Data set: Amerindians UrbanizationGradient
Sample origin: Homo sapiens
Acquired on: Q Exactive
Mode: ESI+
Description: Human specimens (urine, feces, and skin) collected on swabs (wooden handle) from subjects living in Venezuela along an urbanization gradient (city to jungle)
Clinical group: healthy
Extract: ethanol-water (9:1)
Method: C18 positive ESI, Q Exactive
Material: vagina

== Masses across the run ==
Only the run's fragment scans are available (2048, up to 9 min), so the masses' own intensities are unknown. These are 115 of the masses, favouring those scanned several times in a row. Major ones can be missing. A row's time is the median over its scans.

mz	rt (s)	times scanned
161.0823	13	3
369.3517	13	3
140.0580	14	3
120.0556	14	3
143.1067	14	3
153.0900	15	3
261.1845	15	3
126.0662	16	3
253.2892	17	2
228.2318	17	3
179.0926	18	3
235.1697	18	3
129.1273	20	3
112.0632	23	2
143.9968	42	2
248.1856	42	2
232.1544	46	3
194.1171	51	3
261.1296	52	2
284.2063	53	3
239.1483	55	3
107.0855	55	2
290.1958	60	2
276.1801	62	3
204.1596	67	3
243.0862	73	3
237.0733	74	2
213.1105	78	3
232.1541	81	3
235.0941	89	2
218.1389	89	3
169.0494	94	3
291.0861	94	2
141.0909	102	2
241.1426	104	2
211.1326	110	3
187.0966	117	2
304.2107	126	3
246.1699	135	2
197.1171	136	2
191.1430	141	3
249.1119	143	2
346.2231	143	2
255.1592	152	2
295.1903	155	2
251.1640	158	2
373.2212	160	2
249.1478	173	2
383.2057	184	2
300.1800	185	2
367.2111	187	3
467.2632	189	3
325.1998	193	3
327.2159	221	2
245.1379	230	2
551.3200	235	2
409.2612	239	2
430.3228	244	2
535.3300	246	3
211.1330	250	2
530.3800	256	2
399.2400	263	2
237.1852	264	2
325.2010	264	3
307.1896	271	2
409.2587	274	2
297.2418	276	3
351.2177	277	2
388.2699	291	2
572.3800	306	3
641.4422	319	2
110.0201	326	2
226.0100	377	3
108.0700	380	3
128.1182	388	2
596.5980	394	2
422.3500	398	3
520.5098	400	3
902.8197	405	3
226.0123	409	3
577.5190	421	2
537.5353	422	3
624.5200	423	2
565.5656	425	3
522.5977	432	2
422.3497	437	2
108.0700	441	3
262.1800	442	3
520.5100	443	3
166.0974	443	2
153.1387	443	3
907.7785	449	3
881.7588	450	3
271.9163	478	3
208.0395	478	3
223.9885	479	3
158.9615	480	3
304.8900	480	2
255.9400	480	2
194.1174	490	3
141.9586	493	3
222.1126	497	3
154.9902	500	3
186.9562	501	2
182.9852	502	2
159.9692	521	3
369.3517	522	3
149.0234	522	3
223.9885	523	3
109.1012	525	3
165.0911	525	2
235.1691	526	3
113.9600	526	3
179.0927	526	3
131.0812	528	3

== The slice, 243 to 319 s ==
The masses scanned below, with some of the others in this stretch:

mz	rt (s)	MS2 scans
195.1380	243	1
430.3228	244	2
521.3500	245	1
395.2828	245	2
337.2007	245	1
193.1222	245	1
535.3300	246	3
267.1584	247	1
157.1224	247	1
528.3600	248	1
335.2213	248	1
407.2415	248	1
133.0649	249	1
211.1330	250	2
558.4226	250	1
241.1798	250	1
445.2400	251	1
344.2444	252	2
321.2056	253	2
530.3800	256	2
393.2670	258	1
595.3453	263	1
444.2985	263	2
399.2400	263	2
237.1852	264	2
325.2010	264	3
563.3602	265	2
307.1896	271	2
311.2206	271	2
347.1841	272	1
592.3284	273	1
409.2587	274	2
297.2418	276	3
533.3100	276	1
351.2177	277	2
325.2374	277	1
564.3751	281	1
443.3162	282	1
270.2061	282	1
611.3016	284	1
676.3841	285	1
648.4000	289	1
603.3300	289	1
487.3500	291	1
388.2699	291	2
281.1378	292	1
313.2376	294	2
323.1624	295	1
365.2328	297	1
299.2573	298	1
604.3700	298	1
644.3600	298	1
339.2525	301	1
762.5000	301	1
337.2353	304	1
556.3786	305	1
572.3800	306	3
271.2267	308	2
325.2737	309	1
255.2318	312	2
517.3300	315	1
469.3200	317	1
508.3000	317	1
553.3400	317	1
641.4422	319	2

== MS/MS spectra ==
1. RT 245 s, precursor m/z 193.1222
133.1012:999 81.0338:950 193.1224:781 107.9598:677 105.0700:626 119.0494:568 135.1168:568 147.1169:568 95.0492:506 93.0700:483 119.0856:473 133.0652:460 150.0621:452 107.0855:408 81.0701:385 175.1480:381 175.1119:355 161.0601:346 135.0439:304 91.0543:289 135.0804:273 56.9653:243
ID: Ion formula C12H17O2+; adduct and structure open.
Peaks:
  m/z 193.1224 C12H17O2+ (precursor)
  m/z 175.1119 C12H15O+
  m/z 147.1169 C11H15+
  m/z 135.1168 C10H15+
  m/z 135.0439 C8H7O2+
  m/z 133.0652 C9H9O+
  m/z 119.0856 C9H11+
  m/z 119.0494 C8H7O+
  m/z 107.0855 C8H11+
  m/z 105.0700 C8H9+
  m/z 95.0492 C6H7O+
  m/z 93.0700 C7H9+
  m/z 91.0543 C7H7+
  m/z 81.0701 C6H9+
  m/z 81.0338 C5H5O+

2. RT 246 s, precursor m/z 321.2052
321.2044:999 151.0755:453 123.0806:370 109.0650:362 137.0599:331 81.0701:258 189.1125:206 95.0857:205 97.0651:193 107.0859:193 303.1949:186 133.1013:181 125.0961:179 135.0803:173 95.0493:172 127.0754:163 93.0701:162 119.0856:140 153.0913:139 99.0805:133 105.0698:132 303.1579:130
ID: Ion C19H29O4+, likely [M+H]+ of C19H28O4; structure open.
Peaks:
  m/z 321.2044 C19H29O4+ (precursor)
  m/z 303.1949 C19H27O3+
  m/z 189.1125 C9H17O4+
  m/z 153.0913 C9H13O2+
  m/z 151.0755 C9H11O2+
  m/z 137.0599 C8H9O2+
  m/z 127.0754 C7H11O2+
  m/z 119.0856 C9H11+
  m/z 109.0650 C7H9O+
  m/z 107.0859 C8H11+
  m/z 105.0698 C8H9+
  m/z 99.0805 C6H11O+
  m/z 97.0651 C6H9O+
  m/z 95.0857 C7H11+
  m/z 95.0493 C6H7O+
  m/z 93.0701 C7H9+
  m/z 81.0701 C6H9+

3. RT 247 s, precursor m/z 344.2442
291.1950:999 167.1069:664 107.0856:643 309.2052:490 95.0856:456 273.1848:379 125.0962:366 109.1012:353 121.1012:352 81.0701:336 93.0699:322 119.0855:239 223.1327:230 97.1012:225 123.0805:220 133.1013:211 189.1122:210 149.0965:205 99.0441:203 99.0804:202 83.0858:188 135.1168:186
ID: Ion C18H34NO5+, likely [M+NH4]+ of C18H30O5; structure open.
Peaks:
  m/z 309.2052 C18H29O4+
  m/z 291.1950 C18H27O3+
  m/z 273.1848 C18H25O2+
  m/z 189.1122 C9H17O4+
  m/z 167.1069 C10H15O2+
  m/z 149.0965 C10H13O+
  m/z 135.1168 C10H15+
  m/z 119.0855 C9H11+
  m/z 109.1012 C8H13+
  m/z 107.0856 C8H11+
  m/z 99.0804 C6H11O+
  m/z 99.0441 C5H7O2+
  m/z 97.1012 C7H13+
  m/z 95.0856 C7H11+
  m/z 93.0699 C7H9+
  m/z 83.0858 C6H11+
  m/z 81.0701 C6H9+

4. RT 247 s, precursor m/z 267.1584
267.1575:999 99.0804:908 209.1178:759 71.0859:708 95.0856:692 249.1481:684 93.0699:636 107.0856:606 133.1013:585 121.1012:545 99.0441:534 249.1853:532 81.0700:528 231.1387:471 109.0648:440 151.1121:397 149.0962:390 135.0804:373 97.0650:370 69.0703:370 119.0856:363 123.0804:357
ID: Ion formula C15H23O4+; adduct and structure open.
Peaks:
  m/z 267.1575 C15H23O4+ (precursor)
  m/z 249.1481 C15H21O3+
  m/z 231.1387 C15H19O2+
  m/z 209.1178 C12H17O3+
  m/z 151.1121 C10H15O+
  m/z 149.0962 C10H13O+
  m/z 119.0856 C9H11+
  m/z 109.0648 C7H9O+
  m/z 107.0856 C8H11+
  m/z 99.0804 C6H11O+
  m/z 99.0441 C5H7O2+
  m/z 97.0650 C6H9O+
  m/z 95.0856 C7H11+
  m/z 93.0699 C7H9+
  m/z 81.0700 C6H9+
  m/z 71.0859 C5H11+
  m/z 69.0703 C5H9+

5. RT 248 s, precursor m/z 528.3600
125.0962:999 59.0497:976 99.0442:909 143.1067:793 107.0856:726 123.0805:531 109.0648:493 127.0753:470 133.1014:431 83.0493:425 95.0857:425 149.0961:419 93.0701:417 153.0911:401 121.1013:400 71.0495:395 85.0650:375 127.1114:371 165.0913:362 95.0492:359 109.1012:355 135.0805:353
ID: Low-mass fragments fit 109.1012 C8H13+, 107.0856 C8H11+, 95.0857 C7H11+, 93.0701 C7H9+, 85.0650 C5H9O+, 71.0495 C4H7O+, 59.0497 C3H7O+. Candidate ion formulas, none certain: C32H51NO3P+ 0.09.

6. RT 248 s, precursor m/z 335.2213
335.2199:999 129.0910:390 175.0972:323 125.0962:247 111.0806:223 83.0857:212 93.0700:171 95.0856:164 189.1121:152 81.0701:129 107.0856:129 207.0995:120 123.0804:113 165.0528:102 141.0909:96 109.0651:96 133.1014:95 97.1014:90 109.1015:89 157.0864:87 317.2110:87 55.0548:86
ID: Best ion formula, uncertain: C20H31O4+.
Peaks:
  m/z 335.2199 C20H31O4+ (precursor)
  m/z 317.2110 C20H29O3+
  m/z 189.1121 C9H17O4+
  m/z 175.0972 C8H15O4+
  m/z 157.0864 C8H13O3+
  m/z 141.0909 C8H13O2+
  m/z 129.0910 C7H13O2+
  m/z 111.0806 C7H11O+
  m/z 109.1015 C8H13+
  m/z 109.0651 C7H9O+
  m/z 107.0856 C8H11+
  m/z 97.1014 C7H13+
  m/z 95.0856 C7H11+
  m/z 93.0700 C7H9+
  m/z 83.0857 C6H11+
  m/z 81.0701 C6H9+
  m/z 55.0548 C4H7+

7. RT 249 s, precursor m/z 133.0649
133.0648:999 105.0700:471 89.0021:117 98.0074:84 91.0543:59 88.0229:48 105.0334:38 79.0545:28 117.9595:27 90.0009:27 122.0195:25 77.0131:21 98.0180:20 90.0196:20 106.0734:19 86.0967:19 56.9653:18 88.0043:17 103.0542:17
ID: Ion formula C9H9O+; adduct and structure open.
Peaks:
  m/z 133.0648 C9H9O+ (precursor)
  m/z 105.0700 C8H9+
  m/z 105.0334 C7H5O+
  m/z 91.0543 C7H7+
  m/z 79.0545 C6H7+

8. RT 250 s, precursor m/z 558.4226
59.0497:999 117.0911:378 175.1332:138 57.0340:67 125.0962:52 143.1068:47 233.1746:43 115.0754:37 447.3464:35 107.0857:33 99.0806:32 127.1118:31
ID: C27H56O10, seen as [M+NH4]+; assigned to PPG (9), CC(O)COC(C)COC(C)COC(C)COC(C)COC(C)COC(C)COC(C)COC(C)CO.
Peaks:
  m/z 233.1746 C12H25O4+
  m/z 175.1332 C9H19O3+
  m/z 143.1068 C8H15O2+
  m/z 117.0911 C6H13O2+
  m/z 59.0497 C3H7O+
  m/z 57.0340 C3H5O+
Ranked candidates for C27H56O10 [M+NH4]+:
  PPG (9), CC(O)COC(C)COC(C)COC(C)COC(C)COC(C)COC(C)COC(C)COC(C)CO 91%
  other 9%

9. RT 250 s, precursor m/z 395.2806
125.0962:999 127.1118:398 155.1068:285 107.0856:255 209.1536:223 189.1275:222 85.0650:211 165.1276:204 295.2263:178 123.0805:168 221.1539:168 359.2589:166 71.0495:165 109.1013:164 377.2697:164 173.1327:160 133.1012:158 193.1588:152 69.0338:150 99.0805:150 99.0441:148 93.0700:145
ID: Ion formula C23H39O5+; adduct and structure open.
Peaks:
  m/z 377.2697 C23H37O4+
  m/z 359.2589 C23H35O3+
  m/z 295.2263 C18H31O3+
  m/z 221.1539 C14H21O2+
  m/z 209.1536 C13H21O2+
  m/z 193.1588 C13H21O+
  m/z 189.1275 C13H17O+
  m/z 173.1327 C13H17+
  m/z 165.1276 C11H17O+
  m/z 155.1068 C9H15O2+
  m/z 127.1118 C8H15O+
  m/z 109.1013 C8H13+
  m/z 107.0856 C8H11+
  m/z 99.0805 C6H11O+
  m/z 99.0441 C5H7O2+
  m/z 93.0700 C7H9+
  m/z 85.0650 C5H9O+
  m/z 71.0495 C4H7O+
  m/z 69.0338 C4H5O+

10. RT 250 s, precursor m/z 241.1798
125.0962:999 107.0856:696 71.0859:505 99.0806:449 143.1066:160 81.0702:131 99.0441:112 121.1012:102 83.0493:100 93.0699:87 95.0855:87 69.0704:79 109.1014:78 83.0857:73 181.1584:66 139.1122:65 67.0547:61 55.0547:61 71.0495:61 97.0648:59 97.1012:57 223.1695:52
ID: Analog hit: FA 18:3;O | [M+H]+ | delta -54.0470 | -C4H6. (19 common, 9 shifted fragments) So [M+H]+ of C14H24O3. Treat the relationship as a lead only.
Peaks:
  m/z 223.1695 C14H23O2+
  m/z 109.1014 C8H13+
  m/z 107.0856 C8H11+
  m/z 99.0806 C6H11O+
  m/z 97.1012 C7H13+
  m/z 97.0648 C6H9O+
  m/z 95.0855 C7H11+
  m/z 93.0699 C7H9+
  m/z 83.0857 C6H11+
  m/z 83.0493 C5H7O+
  m/z 81.0702 C6H9+
  m/z 71.0859 C5H11+
  m/z 69.0704 C5H9+
  m/z 67.0547 C5H7+
  m/z 55.0547 C4H7+

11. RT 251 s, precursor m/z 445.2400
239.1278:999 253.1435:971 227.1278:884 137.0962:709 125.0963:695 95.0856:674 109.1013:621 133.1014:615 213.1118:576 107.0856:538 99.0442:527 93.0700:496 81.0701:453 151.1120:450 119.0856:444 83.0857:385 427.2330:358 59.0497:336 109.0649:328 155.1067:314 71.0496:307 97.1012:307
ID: Ion formula C22H37O9+; adduct and structure open.
Peaks:
  m/z 427.2330 C22H35O8+
  m/z 253.1435 C14H21O4+
  m/z 239.1278 C13H19O4+
  m/z 227.1278 C12H19O4+
  m/z 213.1118 C11H17O4+
  m/z 155.1067 C9H15O2+
  m/z 151.1120 C10H15O+
  m/z 137.0962 C9H13O+
  m/z 119.0856 C9H11+
  m/z 109.1013 C8H13+
  m/z 109.0649 C7H9O+
  m/z 107.0856 C8H11+
  m/z 99.0442 C5H7O2+
  m/z 97.1012 C7H13+
  m/z 95.0856 C7H11+
  m/z 93.0700 C7H9+
  m/z 83.0857 C6H11+
  m/z 81.0701 C6H9+
  m/z 71.0496 C4H7O+
  m/z 59.0497 C3H7O+

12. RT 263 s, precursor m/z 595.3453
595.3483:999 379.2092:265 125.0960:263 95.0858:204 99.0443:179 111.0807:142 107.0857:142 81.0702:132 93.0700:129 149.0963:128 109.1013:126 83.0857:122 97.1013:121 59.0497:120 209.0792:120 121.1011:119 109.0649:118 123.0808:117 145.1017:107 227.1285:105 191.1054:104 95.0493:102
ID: Ion formula C30H52NaO10+; adduct and structure open. This ion alone may not settle the call.
Peaks:
  m/z 595.3483 C30H52NaO10+ (precursor)
  m/z 379.2092 C19H32NaO6+
  m/z 227.1285 C12H19O4+
  m/z 209.0792 C9H14NaO4+
  m/z 191.1054 C10H16NaO2+
  m/z 149.0963 C10H13O+
  m/z 145.1017 C11H13+
  m/z 111.0807 C7H11O+
  m/z 109.1013 C8H13+
  m/z 109.0649 C7H9O+
  m/z 107.0857 C8H11+
  m/z 99.0443 C5H7O2+
  m/z 97.1013 C7H13+
  m/z 95.0858 C7H11+
  m/z 95.0493 C6H7O+
  m/z 93.0700 C7H9+
  m/z 83.0857 C6H11+
  m/z 81.0702 C6H9+
  m/z 59.0497 C3H7O+

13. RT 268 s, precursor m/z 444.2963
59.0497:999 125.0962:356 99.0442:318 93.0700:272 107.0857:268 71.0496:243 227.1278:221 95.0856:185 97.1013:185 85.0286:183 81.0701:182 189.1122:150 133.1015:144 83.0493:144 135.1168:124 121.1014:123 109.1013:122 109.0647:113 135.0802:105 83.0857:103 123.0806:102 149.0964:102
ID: Ion C23H42NO7+, likely [M+NH4]+ of C23H38O7; structure open.
Peaks:
  m/z 227.1278 C12H19O4+
  m/z 189.1122 C9H17O4+
  m/z 149.0964 C10H13O+
  m/z 135.1168 C10H15+
  m/z 109.1013 C8H13+
  m/z 109.0647 C7H9O+
  m/z 107.0857 C8H11+
  m/z 99.0442 C5H7O2+
  m/z 97.1013 C7H13+
  m/z 95.0856 C7H11+
  m/z 93.0700 C7H9+
  m/z 85.0286 C4H5O2+
  m/z 83.0857 C6H11+
  m/z 83.0493 C5H7O+
  m/z 81.0701 C6H9+
  m/z 71.0496 C4H7O+
  m/z 59.0497 C3H7O+

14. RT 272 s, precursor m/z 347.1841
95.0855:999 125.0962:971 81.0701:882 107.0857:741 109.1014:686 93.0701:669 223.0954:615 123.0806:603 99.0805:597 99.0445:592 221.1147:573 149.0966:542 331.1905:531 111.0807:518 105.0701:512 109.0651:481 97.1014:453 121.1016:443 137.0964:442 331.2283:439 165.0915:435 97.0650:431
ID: Best ion formula, uncertain: C18H28NaO5+.
Peaks:
  m/z 221.1147 C11H18NaO3+
  m/z 165.0915 C10H13O2+
  m/z 149.0966 C10H13O+
  m/z 137.0964 C9H13O+
  m/z 111.0807 C7H11O+
  m/z 109.1014 C8H13+
  m/z 109.0651 C7H9O+
  m/z 107.0857 C8H11+
  m/z 105.0701 C8H9+
  m/z 99.0805 C6H11O+
  m/z 99.0445 C5H7O2+
  m/z 97.1014 C7H13+
  m/z 97.0650 C6H9O+
  m/z 95.0855 C7H11+
  m/z 93.0701 C7H9+
  m/z 81.0701 C6H9+

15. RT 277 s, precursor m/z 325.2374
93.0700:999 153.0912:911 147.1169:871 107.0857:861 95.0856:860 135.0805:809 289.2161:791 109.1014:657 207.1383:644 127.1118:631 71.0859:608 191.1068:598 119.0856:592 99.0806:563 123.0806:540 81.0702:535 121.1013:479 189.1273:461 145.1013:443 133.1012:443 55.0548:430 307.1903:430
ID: Ion C19H33O4+, likely [M+H]+ of C19H32O4; structure open.
Peaks:
  m/z 289.2161 C19H29O2+
  m/z 207.1383 C13H19O2+
  m/z 153.0912 C9H13O2+
  m/z 147.1169 C11H15+
  m/z 145.1013 C11H13+
  m/z 127.1118 C8H15O+
  m/z 119.0856 C9H11+
  m/z 109.1014 C8H13+
  m/z 107.0857 C8H11+
  m/z 99.0806 C6H11O+
  m/z 95.0856 C7H11+
  m/z 93.0700 C7H9+
  m/z 81.0702 C6H9+
  m/z 71.0859 C5H11+
  m/z 55.0548 C4H7+

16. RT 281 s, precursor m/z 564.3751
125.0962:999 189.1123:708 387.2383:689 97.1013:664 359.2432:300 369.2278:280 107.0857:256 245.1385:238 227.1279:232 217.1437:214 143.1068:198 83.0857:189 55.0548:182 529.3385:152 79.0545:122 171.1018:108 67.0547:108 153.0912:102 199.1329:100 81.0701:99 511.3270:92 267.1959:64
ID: Ion C28H54NO10+, likely [M+NH4]+ of C28H50O10; structure open.
Peaks:
  m/z 529.3385 C28H49O9+
  m/z 511.3270 C28H47O8+
  m/z 387.2383 C20H35O7+
  m/z 359.2432 C19H35O6+
  m/z 267.1959 C16H27O3+
  m/z 245.1385 C12H21O5+
  m/z 227.1279 C12H19O4+
  m/z 217.1437 C11H21O4+
  m/z 199.1329 C11H19O3+
  m/z 189.1123 C9H17O4+
  m/z 171.1018 C9H15O3+
  m/z 153.0912 C9H13O2+
  m/z 143.1068 C8H15O2+
  m/z 107.0857 C8H11+
  m/z 97.1013 C7H13+
  m/z 83.0857 C6H11+
  m/z 81.0701 C6H9+
  m/z 79.0545 C6H7+
  m/z 67.0547 C5H7+
  m/z 55.0548 C4H7+

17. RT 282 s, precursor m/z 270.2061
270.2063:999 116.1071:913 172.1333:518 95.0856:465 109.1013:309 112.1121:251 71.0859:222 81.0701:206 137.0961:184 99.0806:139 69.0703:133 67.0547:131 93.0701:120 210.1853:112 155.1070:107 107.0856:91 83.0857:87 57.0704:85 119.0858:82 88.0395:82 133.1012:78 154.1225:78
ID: Ion C15H28NO3+, likely [M+H]+ of C15H27NO3; structure open.
Peaks:
  m/z 270.2063 C15H28NO3+ (precursor)
  m/z 210.1853 C13H24NO+
  m/z 172.1333 C9H18NO2+
  m/z 155.1070 C9H15O2+
  m/z 154.1225 C9H16NO+
  m/z 137.0961 C9H13O+
  m/z 119.0858 C9H11+
  m/z 116.1071 C6H14NO+
  m/z 112.1121 C7H14N+
  m/z 109.1013 C8H13+
  m/z 107.0856 C8H11+
  m/z 99.0806 C6H11O+
  m/z 95.0856 C7H11+
  m/z 93.0701 C7H9+
  m/z 88.0395 C3H6NO2+
  m/z 83.0857 C6H11+
  m/z 81.0701 C6H9+
  m/z 71.0859 C5H11+
  m/z 69.0703 C5H9+
  m/z 67.0547 C5H7+
  m/z 57.0704 C4H9+

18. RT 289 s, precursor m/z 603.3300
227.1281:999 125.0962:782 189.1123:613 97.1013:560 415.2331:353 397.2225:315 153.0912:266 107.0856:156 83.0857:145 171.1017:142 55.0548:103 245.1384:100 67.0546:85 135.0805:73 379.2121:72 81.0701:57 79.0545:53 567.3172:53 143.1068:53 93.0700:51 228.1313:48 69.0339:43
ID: Low-mass fragments fit 107.0856 C8H11+, 97.1013 C7H13+, 93.0700 C7H9+, 83.0857 C6H11+, 81.0701 C6H9+, 79.0545 C6H7+, 67.0546 C5H7+, 55.0548 C4H7+. Candidate ion formulas, none certain: C30H52O10P+ 0.16.

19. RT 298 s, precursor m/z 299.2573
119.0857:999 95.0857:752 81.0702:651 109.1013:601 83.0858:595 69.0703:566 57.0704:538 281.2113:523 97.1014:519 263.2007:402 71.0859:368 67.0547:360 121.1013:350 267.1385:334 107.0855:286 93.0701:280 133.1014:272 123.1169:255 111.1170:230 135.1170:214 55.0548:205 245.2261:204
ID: Level 3: related to FA 18:1, with +O (+15.9949 Da). 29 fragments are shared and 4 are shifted. Formula C18H34O3, [M+H]+. Probably an extra oxygen (hydroxylated or oxidized form); the site is not known. Treat the relationship as a lead only.
Peaks:
  m/z 135.1170 C10H15+
  m/z 123.1169 C9H15+
  m/z 119.0857 C9H11+
  m/z 111.1170 C8H15+
  m/z 109.1013 C8H13+
  m/z 107.0855 C8H11+
  m/z 97.1014 C7H13+
  m/z 95.0857 C7H11+
  m/z 93.0701 C7H9+
  m/z 83.0858 C6H11+
  m/z 81.0702 C6H9+
  m/z 71.0859 C5H11+
  m/z 69.0703 C5H9+
  m/z 67.0547 C5H7+
  m/z 57.0704 C4H9+
  m/z 55.0548 C4H7+

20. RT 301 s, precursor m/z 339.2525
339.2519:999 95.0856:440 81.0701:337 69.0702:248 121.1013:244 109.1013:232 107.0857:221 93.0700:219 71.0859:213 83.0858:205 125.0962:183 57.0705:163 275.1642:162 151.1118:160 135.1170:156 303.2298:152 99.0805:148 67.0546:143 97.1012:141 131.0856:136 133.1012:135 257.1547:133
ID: Ion C20H35O4+, likely [M+H]+ of C20H34O4; structure open.
Peaks:
  m/z 339.2519 C20H35O4+ (precursor)
  m/z 151.1118 C10H15O+
  m/z 135.1170 C10H15+
  m/z 131.0856 C10H11+
  m/z 109.1013 C8H13+
  m/z 107.0857 C8H11+
  m/z 99.0805 C6H11O+
  m/z 97.1012 C7H13+
  m/z 95.0856 C7H11+
  m/z 93.0700 C7H9+
  m/z 83.0858 C6H11+
  m/z 81.0701 C6H9+
  m/z 71.0859 C5H11+
  m/z 69.0702 C5H9+
  m/z 67.0546 C5H7+
  m/z 57.0705 C4H9+

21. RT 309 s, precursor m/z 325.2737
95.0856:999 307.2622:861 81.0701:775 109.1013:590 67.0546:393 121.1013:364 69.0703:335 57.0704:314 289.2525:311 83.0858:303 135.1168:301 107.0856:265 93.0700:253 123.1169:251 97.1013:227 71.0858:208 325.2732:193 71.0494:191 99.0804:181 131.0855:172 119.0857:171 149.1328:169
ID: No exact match. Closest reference: FA 20:3;O2 ([M+H]+ 339.2530), shifted by -13.9793 (+H2 -O). 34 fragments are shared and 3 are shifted. So [M+H]+ of C20H36O3. Probably a carbonyl reduced to CH2; the site is not known. The link is tentative.
Peaks:
  m/z 325.2732 C20H37O3+ (precursor)
  m/z 289.2525 C20H33O+
  m/z 149.1328 C11H17+
  m/z 135.1168 C10H15+
  m/z 131.0855 C10H11+
  m/z 123.1169 C9H15+
  m/z 119.0857 C9H11+
  m/z 109.1013 C8H13+
  m/z 107.0856 C8H11+
  m/z 97.1013 C7H13+
  m/z 95.0856 C7H11+
  m/z 93.0700 C7H9+
  m/z 83.0858 C6H11+
  m/z 81.0701 C6H9+
  m/z 71.0858 C5H11+
  m/z 71.0494 C4H7O+
  m/z 69.0703 C5H9+
  m/z 67.0546 C5H7+
  m/z 57.0704 C4H9+

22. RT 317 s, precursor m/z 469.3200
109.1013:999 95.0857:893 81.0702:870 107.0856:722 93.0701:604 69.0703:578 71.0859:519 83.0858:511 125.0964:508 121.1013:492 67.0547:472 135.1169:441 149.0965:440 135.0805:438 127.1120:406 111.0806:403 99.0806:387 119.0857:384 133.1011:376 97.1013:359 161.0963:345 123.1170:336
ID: Low-mass fragments fit 149.0965 C10H13O+, 135.1169 C10H15+, 127.1120 C8H15O+, 123.1170 C9H15+, 119.0857 C9H11+, 109.1013 C8H13+, 107.0856 C8H11+, 97.1013 C7H13+, 95.0857 C7H11+, 93.0701 C7H9+, 83.0858 C6H11+, 81.0702 C6H9+, 71.0859 C5H11+, 69.0703 C5H9+, 67.0547 C5H7+.

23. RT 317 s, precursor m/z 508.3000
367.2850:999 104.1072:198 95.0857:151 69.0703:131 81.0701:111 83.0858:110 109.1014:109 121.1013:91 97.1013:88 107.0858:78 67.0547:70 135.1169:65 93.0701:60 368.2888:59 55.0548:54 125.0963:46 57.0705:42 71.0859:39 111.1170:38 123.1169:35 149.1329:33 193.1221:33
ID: Ion C24H47NO8P+, likely [M+H]+ of C24H46NO8P; structure open.
Peaks:
  m/z 367.2850 C22H39O4+
  m/z 135.1169 C10H15+
  m/z 109.1014 C8H13+
  m/z 107.0858 C8H11+
  m/z 104.1072 C5H14NO+
  m/z 97.1013 C7H13+
  m/z 95.0857 C7H11+
  m/z 93.0701 C7H9+
  m/z 83.0858 C6H11+
  m/z 81.0701 C6H9+
  m/z 69.0703 C5H9+
  m/z 67.0547 C5H7+
  m/z 57.0705 C4H9+
  m/z 55.0548 C4H7+
Ranked candidates for C24H46NO8P [M+H]+:
  CCCCCCCCC=CCCCCCCCC(=O)OCC(COP(=O)(O)OCCN)OC=O (in silico) 7%
  other 93%

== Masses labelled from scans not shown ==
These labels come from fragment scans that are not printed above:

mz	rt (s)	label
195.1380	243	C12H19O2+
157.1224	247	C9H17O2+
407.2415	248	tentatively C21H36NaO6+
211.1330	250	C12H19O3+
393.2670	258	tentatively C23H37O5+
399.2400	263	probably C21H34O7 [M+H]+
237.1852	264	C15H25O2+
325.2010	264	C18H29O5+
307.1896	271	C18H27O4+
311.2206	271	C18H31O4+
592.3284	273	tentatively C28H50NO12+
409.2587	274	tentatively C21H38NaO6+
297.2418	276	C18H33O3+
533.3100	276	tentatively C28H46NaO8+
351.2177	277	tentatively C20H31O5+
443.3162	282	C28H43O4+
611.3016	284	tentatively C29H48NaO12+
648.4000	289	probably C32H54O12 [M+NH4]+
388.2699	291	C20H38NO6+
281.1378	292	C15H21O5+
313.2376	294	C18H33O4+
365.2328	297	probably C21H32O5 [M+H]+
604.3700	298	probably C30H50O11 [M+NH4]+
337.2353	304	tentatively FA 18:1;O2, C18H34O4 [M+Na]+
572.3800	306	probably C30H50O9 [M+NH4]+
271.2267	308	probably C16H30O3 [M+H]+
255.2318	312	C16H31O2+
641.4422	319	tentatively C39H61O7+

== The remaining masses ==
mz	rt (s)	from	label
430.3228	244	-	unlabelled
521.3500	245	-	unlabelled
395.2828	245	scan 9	C23H39O5+
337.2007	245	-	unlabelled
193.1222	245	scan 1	C12H17O2+
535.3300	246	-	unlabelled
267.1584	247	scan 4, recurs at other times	C15H23O4+ (perhaps background, or a peak's tail)
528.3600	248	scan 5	unlabelled
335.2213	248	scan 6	tentatively C20H31O4+
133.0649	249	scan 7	C9H9O+
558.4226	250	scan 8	PPG (9), C27H56O10 [M+NH4]+, usually a lab contaminant
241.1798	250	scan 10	probably C14H24O3 [M+H]+
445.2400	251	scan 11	C22H37O9+
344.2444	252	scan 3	probably C18H30O5 [M+NH4]+
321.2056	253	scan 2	probably C19H28O4 [M+H]+
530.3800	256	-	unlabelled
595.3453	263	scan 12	probably C30H52NaO10+
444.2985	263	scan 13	probably C23H38O7 [M+NH4]+
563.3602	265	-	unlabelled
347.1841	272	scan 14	tentatively C18H28NaO5+
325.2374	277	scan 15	probably C19H32O4 [M+H]+
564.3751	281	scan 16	probably C28H50O10 [M+NH4]+
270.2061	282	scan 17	probably C15H27NO3 [M+H]+
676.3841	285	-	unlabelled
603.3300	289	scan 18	unlabelled
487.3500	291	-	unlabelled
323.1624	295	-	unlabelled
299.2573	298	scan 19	probably C18H34O3 [M+H]+
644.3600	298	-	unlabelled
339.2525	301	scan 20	probably C20H34O4 [M+H]+
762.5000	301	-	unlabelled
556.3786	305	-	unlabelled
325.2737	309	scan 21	probably C20H36O3 [M+H]+
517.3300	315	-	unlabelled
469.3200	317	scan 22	unlabelled
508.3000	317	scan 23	probably C24H46NO8P [M+H]+
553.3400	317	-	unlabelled